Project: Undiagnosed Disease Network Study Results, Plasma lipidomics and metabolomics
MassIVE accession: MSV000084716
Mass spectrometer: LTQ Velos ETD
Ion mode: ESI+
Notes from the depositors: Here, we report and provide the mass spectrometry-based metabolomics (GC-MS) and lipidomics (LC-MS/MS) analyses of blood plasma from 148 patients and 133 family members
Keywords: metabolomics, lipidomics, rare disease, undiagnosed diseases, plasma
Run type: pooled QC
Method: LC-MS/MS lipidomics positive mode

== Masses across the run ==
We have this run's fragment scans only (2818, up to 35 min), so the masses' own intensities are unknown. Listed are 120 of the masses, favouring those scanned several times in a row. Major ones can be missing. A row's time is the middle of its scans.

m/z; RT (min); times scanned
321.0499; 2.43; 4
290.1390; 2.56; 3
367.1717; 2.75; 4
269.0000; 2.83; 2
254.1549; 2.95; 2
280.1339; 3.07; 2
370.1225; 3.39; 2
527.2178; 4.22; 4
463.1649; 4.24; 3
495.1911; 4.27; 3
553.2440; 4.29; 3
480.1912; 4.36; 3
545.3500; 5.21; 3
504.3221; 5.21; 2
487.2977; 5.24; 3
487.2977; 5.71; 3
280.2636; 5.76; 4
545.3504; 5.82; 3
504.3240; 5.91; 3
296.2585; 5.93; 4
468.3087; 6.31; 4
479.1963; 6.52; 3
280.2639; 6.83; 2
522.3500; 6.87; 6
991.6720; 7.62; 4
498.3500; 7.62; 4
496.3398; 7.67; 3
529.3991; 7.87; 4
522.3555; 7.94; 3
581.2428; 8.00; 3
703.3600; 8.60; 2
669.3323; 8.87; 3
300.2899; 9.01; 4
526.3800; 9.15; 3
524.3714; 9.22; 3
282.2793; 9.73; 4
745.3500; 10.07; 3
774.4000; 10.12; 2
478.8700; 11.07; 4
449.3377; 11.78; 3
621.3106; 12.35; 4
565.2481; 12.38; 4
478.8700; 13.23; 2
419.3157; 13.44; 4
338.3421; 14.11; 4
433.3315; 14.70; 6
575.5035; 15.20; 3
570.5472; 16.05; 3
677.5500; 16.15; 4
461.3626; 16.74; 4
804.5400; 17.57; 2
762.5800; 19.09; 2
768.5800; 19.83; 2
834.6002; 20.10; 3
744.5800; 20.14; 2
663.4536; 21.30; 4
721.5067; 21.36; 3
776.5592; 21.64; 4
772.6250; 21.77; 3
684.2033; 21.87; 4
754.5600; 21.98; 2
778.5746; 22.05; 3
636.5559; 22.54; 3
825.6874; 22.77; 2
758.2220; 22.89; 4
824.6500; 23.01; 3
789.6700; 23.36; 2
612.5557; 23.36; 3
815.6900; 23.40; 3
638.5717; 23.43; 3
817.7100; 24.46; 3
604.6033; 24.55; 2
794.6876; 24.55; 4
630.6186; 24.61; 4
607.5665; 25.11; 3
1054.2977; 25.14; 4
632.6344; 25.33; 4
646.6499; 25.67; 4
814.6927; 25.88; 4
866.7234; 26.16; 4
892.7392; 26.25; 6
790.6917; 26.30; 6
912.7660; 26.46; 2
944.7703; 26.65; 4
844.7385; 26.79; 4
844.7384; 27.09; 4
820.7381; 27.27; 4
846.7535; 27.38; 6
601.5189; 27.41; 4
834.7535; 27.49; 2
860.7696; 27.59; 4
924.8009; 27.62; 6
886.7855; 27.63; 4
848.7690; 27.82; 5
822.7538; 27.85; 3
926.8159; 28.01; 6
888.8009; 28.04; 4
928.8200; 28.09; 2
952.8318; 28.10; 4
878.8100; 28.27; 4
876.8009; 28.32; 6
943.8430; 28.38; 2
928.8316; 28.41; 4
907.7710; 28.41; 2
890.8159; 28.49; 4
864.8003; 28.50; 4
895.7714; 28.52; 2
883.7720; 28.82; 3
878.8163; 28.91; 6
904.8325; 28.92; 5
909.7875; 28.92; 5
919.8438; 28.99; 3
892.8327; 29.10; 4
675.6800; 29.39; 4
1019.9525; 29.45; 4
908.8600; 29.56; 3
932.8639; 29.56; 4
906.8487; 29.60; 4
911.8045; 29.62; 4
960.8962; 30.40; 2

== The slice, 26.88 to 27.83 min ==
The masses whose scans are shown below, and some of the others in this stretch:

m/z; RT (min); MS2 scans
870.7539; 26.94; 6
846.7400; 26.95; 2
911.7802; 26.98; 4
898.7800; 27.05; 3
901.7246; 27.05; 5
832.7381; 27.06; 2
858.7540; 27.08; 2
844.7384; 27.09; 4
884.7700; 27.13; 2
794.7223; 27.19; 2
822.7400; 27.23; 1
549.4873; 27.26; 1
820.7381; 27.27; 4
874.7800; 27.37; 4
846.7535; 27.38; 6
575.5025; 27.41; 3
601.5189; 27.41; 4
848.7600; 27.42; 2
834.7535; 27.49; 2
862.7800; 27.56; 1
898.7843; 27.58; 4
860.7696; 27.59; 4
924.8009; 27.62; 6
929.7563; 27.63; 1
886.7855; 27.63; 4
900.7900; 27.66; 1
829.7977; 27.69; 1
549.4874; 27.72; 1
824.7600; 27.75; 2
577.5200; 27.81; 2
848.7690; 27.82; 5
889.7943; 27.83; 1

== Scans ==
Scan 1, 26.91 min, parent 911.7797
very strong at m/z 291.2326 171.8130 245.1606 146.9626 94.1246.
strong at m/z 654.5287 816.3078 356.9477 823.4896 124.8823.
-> Best ion formula, uncertain: C57H103N2O6+. This ion alone may not settle the call.

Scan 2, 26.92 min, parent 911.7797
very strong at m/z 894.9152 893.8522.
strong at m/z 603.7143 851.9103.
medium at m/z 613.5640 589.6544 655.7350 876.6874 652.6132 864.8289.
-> Best ion formula, uncertain: C57H103N2O6+. This ion alone may not settle the call.

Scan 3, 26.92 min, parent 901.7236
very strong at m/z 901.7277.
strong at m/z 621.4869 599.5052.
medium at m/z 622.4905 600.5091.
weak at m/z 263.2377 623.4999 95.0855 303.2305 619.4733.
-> Best ion formula, uncertain: C57H98NaO6+.
Peaks:
  901.7277 C57H98NaO6+ (precursor)
  623.4999 C39H68NaO4+
  619.4733 C41H63O4+
  599.5052 C39H67O4+
  303.2305 C18H32NaO2+
  263.2377 C18H31O+
  95.0855 C7H11+

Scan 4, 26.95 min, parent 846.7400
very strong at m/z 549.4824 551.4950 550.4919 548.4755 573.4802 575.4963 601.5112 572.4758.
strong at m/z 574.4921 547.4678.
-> No confident formula. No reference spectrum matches.

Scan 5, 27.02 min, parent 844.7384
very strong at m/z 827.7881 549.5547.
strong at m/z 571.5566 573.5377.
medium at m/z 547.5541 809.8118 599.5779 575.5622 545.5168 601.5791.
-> Best ion formula, uncertain: C53H98NO6+. Much of the strong signal is not assigned to this ion.

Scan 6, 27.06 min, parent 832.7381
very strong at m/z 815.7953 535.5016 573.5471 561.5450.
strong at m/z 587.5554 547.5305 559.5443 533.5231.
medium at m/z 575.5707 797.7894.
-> Best ion formula, uncertain: C52H98NO6+.

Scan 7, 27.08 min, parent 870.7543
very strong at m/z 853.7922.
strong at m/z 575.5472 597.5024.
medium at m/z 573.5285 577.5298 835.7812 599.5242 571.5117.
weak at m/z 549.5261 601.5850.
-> Ion formula C55H100NO6+; adduct and structure open. This scan alone may not settle the call. Much of the strong signal is not assigned to this ion.

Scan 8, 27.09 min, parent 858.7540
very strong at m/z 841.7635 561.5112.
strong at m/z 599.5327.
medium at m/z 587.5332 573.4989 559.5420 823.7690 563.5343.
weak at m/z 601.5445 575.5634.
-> Best ion formula, uncertain: C54H100NO6+. Much of the strong signal is not assigned to this ion.

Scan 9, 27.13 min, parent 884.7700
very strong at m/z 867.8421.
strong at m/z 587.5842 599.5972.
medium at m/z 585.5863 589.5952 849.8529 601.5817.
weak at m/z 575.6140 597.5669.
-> Best ion formula, uncertain: C56H102NO6+. Much of the strong signal is not assigned to this ion.

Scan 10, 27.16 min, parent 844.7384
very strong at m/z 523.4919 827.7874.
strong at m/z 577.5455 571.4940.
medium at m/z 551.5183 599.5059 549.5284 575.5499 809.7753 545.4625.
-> Best ion formula, uncertain: C53H98NO6+.

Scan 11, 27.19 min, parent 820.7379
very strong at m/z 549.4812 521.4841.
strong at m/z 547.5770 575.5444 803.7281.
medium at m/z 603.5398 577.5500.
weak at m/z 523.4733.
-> Best ion formula, uncertain: C51H98NO6+.

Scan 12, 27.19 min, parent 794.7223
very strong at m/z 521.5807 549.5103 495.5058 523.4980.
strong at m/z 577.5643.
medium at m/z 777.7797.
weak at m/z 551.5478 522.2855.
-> Best ion formula, uncertain: C49H96NO6+. This scan alone may not settle the call.

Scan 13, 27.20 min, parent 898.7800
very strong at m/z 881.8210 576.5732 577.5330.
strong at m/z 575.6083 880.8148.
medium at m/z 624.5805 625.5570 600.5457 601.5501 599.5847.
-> Best ion formula, uncertain: C57H102NO6+. What was isolated is the M+2 isotope of that ion.

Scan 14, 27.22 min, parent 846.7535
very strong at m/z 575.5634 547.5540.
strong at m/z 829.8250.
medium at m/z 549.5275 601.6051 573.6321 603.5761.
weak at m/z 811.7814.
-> Ion formula C53H100NO6+; adduct and structure open. This scan alone may not settle the call.

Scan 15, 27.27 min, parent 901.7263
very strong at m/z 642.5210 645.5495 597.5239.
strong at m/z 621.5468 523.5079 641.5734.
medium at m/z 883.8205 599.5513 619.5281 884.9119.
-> Likely formula C57H98O6 ([M+Na]+, ion C57H98NaO6+). This scan alone may not settle the call. (p = 0.91).
Peaks:
  641.5734 C39H77O6+
  621.5468 C39H73O5+
  523.5079 C34H67O3+

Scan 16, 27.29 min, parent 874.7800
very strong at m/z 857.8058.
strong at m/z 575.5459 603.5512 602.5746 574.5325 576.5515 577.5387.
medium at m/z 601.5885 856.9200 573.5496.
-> Best ion formula, uncertain: C55H102NO6+. What was isolated is the M+2 isotope of that ion.

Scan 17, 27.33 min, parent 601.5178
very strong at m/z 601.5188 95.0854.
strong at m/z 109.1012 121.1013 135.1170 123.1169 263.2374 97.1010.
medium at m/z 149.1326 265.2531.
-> Likely formula C39H70O5 ([M+H-H2O]+, ion C39H69O4+). (p = 0.85).
Peaks:
  601.5188 C39H69O4+ (precursor)
  265.2531 C18H33O+
  263.2374 C18H31O+
  149.1326 C11H17+
  135.1170 C10H15+
  123.1169 C9H15+
  121.1013 C9H13+
  109.1012 C8H13+
  97.1010 C7H13+
  95.0854 C7H11+

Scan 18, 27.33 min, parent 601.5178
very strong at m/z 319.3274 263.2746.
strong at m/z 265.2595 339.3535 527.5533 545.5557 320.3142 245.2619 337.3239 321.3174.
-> Best ion formula, uncertain: C39H69O4+. This scan alone may not settle the call.

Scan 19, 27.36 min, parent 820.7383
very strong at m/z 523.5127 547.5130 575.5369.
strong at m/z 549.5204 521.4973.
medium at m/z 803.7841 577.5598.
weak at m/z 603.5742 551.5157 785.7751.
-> Ion formula C51H98NO6+; adduct and structure open. This scan alone may not settle the call.

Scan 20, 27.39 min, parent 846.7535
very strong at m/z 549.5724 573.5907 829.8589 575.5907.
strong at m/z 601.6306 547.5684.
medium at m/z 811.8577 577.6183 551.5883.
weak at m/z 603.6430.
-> Ion formula C53H100NO6+; adduct and structure open. This scan alone may not settle the call.

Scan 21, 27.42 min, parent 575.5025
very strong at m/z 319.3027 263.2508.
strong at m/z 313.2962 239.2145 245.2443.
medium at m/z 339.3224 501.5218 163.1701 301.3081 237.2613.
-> Best ion formula, uncertain: C37H67O4+. This scan alone may not settle the call.

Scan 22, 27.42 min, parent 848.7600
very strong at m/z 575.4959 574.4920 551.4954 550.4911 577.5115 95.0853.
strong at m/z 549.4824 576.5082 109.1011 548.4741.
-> Ion formula C53H100NO6+; adduct and structure open. What was isolated is the M+2 isotope of that ion.

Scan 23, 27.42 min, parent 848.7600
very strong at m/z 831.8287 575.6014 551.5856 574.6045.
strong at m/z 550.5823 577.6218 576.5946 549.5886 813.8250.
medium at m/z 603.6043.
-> Ion formula C53H100NO6+; adduct and structure open. What was isolated is the M+2 isotope of that ion.

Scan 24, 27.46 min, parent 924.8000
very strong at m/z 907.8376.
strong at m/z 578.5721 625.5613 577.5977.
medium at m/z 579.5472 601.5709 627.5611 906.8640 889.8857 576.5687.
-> Ion formula C59H106NO6+; adduct and structure open. This scan alone may not settle the call.

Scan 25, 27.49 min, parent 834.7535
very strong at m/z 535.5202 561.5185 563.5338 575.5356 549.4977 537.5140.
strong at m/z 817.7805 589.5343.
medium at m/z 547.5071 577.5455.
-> Ion formula C52H100NO6+; adduct and structure open. This scan alone may not settle the call.

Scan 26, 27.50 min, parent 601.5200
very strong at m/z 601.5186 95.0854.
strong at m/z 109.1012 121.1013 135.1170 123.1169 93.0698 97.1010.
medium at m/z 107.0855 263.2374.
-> Likely formula C39H70O5 ([M+H-H2O]+, ion C39H69O4+). (p = 0.84).
Peaks:
  601.5186 C39H69O4+ (precursor)
  263.2374 C18H31O+
  135.1170 C10H15+
  123.1169 C9H15+
  121.1013 C9H13+
  109.1012 C8H13+
  107.0855 C8H11+
  97.1010 C7H13+
  95.0854 C7H11+
  93.0698 C7H9+

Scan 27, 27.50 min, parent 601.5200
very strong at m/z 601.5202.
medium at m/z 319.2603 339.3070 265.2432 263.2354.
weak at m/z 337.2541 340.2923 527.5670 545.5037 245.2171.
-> Best ion formula, uncertain: C39H69O4+. This scan alone may not settle the call.

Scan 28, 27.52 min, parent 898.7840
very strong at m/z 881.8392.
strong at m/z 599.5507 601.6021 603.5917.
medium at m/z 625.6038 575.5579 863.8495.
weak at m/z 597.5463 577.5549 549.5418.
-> Best ion formula, uncertain: C57H104NO6+. This scan alone may not settle the call. Much of the strong signal is not assigned to this ion.

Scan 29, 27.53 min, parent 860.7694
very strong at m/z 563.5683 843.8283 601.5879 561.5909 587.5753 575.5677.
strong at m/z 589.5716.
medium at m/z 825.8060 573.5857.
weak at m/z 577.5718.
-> Ion formula C54H102NO6+; adduct and structure open. This scan alone may not settle the call.

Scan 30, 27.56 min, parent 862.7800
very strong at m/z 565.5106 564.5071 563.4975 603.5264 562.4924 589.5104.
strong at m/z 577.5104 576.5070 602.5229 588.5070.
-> Best ion formula, uncertain: C54H102NO6+. What was isolated is the M+2 isotope of that ion.

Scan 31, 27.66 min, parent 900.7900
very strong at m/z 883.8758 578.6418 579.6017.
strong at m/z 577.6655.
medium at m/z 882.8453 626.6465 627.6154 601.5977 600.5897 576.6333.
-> Best ion formula, uncertain: C57H104NO6+. What was isolated is the M+2 isotope of that ion.

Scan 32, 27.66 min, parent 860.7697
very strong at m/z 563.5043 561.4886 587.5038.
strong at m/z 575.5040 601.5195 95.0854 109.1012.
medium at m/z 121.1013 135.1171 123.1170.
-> [M+NH4]+ of TG 51:3, C54H98O6 (rule-based lipid annotation).
Peaks:
  601.5195 C39H69O4+
  587.5038 C38H67O4+
  575.5040 C37H67O4+
  563.5043 C36H67O4+
  561.4886 C36H65O4+
  135.1171 C10H15+
  123.1170 C9H15+
  121.1013 C9H13+
  109.1012 C8H13+
  95.0854 C7H11+

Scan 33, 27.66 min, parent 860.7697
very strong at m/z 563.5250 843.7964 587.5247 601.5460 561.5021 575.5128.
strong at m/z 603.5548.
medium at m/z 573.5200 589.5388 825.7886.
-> Best ion formula, uncertain: C54H102NO6+.

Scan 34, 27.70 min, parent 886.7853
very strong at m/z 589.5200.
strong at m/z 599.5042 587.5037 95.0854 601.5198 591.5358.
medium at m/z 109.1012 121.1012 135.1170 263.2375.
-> Level 3: TG 53:4 | C56H100O6 | [M+NH4]+.
Peaks:
  601.5198 C39H69O4+
  599.5042 C39H67O4+
  591.5358 C38H71O4+
  589.5200 C38H69O4+
  587.5037 C38H67O4+
  263.2375 C18H31O+
  135.1170 C10H15+
  121.1012 C9H13+
  109.1012 C8H13+
  95.0854 C7H11+

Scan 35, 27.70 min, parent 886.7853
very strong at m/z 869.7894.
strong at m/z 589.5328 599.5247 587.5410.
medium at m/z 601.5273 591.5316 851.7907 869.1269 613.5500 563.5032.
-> Ion formula C56H104NO6+; adduct and structure open. This scan alone may not settle the call.

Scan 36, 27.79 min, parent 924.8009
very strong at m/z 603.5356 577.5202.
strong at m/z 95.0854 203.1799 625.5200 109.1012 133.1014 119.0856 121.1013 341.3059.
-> Lipid: TG 56:6 (C59H102O6, [M+NH4]+).
Peaks:
  625.5200 C41H69O4+
  603.5356 C39H71O4+
  577.5202 C37H69O4+
  341.3059 C21H41O3+
  203.1799 C15H23+
  133.1014 C10H13+
  121.1013 C9H13+
  119.0856 C9H11+
  109.1012 C8H13+
  95.0854 C7H11+

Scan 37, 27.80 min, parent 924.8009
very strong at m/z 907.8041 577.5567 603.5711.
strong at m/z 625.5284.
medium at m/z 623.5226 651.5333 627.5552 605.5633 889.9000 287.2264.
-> Ion formula C59H106NO6+; adduct and structure open. (p = 1.00). Likely class: Glycerolipids.
Peaks:
  651.5333 C43H71O4+
  627.5552 C38H75O6+
  623.5226 C38H71O6+
  603.5711 C40H75O3+
  577.5567 C38H73O3+

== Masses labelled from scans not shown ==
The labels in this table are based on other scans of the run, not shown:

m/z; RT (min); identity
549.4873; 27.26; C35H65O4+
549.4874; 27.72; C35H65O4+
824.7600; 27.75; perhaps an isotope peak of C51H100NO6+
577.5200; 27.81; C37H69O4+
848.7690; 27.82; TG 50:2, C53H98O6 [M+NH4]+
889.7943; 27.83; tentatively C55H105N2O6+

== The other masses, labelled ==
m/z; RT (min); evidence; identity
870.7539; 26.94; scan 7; probably C55H100NO6+ (the spectrum may be mixed)
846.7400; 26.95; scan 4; not assigned
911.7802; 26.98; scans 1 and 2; tentatively C57H103N2O6+
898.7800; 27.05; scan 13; perhaps an isotope peak of C57H102NO6+
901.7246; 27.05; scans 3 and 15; probably C57H98O6 [M+Na]+
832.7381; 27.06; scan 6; tentatively C52H98NO6+
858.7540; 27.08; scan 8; tentatively C54H100NO6+ (the spectrum may be mixed)
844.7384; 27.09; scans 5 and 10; tentatively C53H98NO6+ (the spectrum may be mixed)
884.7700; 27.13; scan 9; tentatively C56H102NO6+ (the spectrum may be mixed)
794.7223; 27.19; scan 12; tentatively C49H96NO6+
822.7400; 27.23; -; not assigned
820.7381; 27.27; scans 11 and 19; tentatively C51H98NO6+
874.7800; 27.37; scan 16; perhaps an isotope peak of C55H102NO6+
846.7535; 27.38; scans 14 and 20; probably C53H100NO6+
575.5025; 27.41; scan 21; tentatively C37H67O4+
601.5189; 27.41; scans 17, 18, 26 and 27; probably C39H70O5 [M+H-H2O]+
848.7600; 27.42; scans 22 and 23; perhaps an isotope peak of C53H100NO6+
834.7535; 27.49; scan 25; probably C52H100NO6+
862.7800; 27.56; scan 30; perhaps an isotope peak of C54H102NO6+
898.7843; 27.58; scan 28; tentatively C57H104NO6+ (the spectrum may be mixed)
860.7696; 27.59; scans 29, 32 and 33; TG 51:3, C54H98O6 [M+NH4]+
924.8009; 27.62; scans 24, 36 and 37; TG 56:6, C59H102O6 [M+NH4]+
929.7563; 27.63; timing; probably [M+Na]+ of the molecule that gives 924.8009 (TG 56:6)
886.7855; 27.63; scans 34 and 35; TG 53:4, C56H100O6 [M+NH4]+
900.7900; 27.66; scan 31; perhaps an isotope peak of C57H104NO6+
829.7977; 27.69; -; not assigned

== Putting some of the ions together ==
- At 27.62 min, 2 masses probably come from one molecule, TG 56:6 (C59H102O6): 924.8009 [M+NH4]+ and 929.7563 [M+Na]+.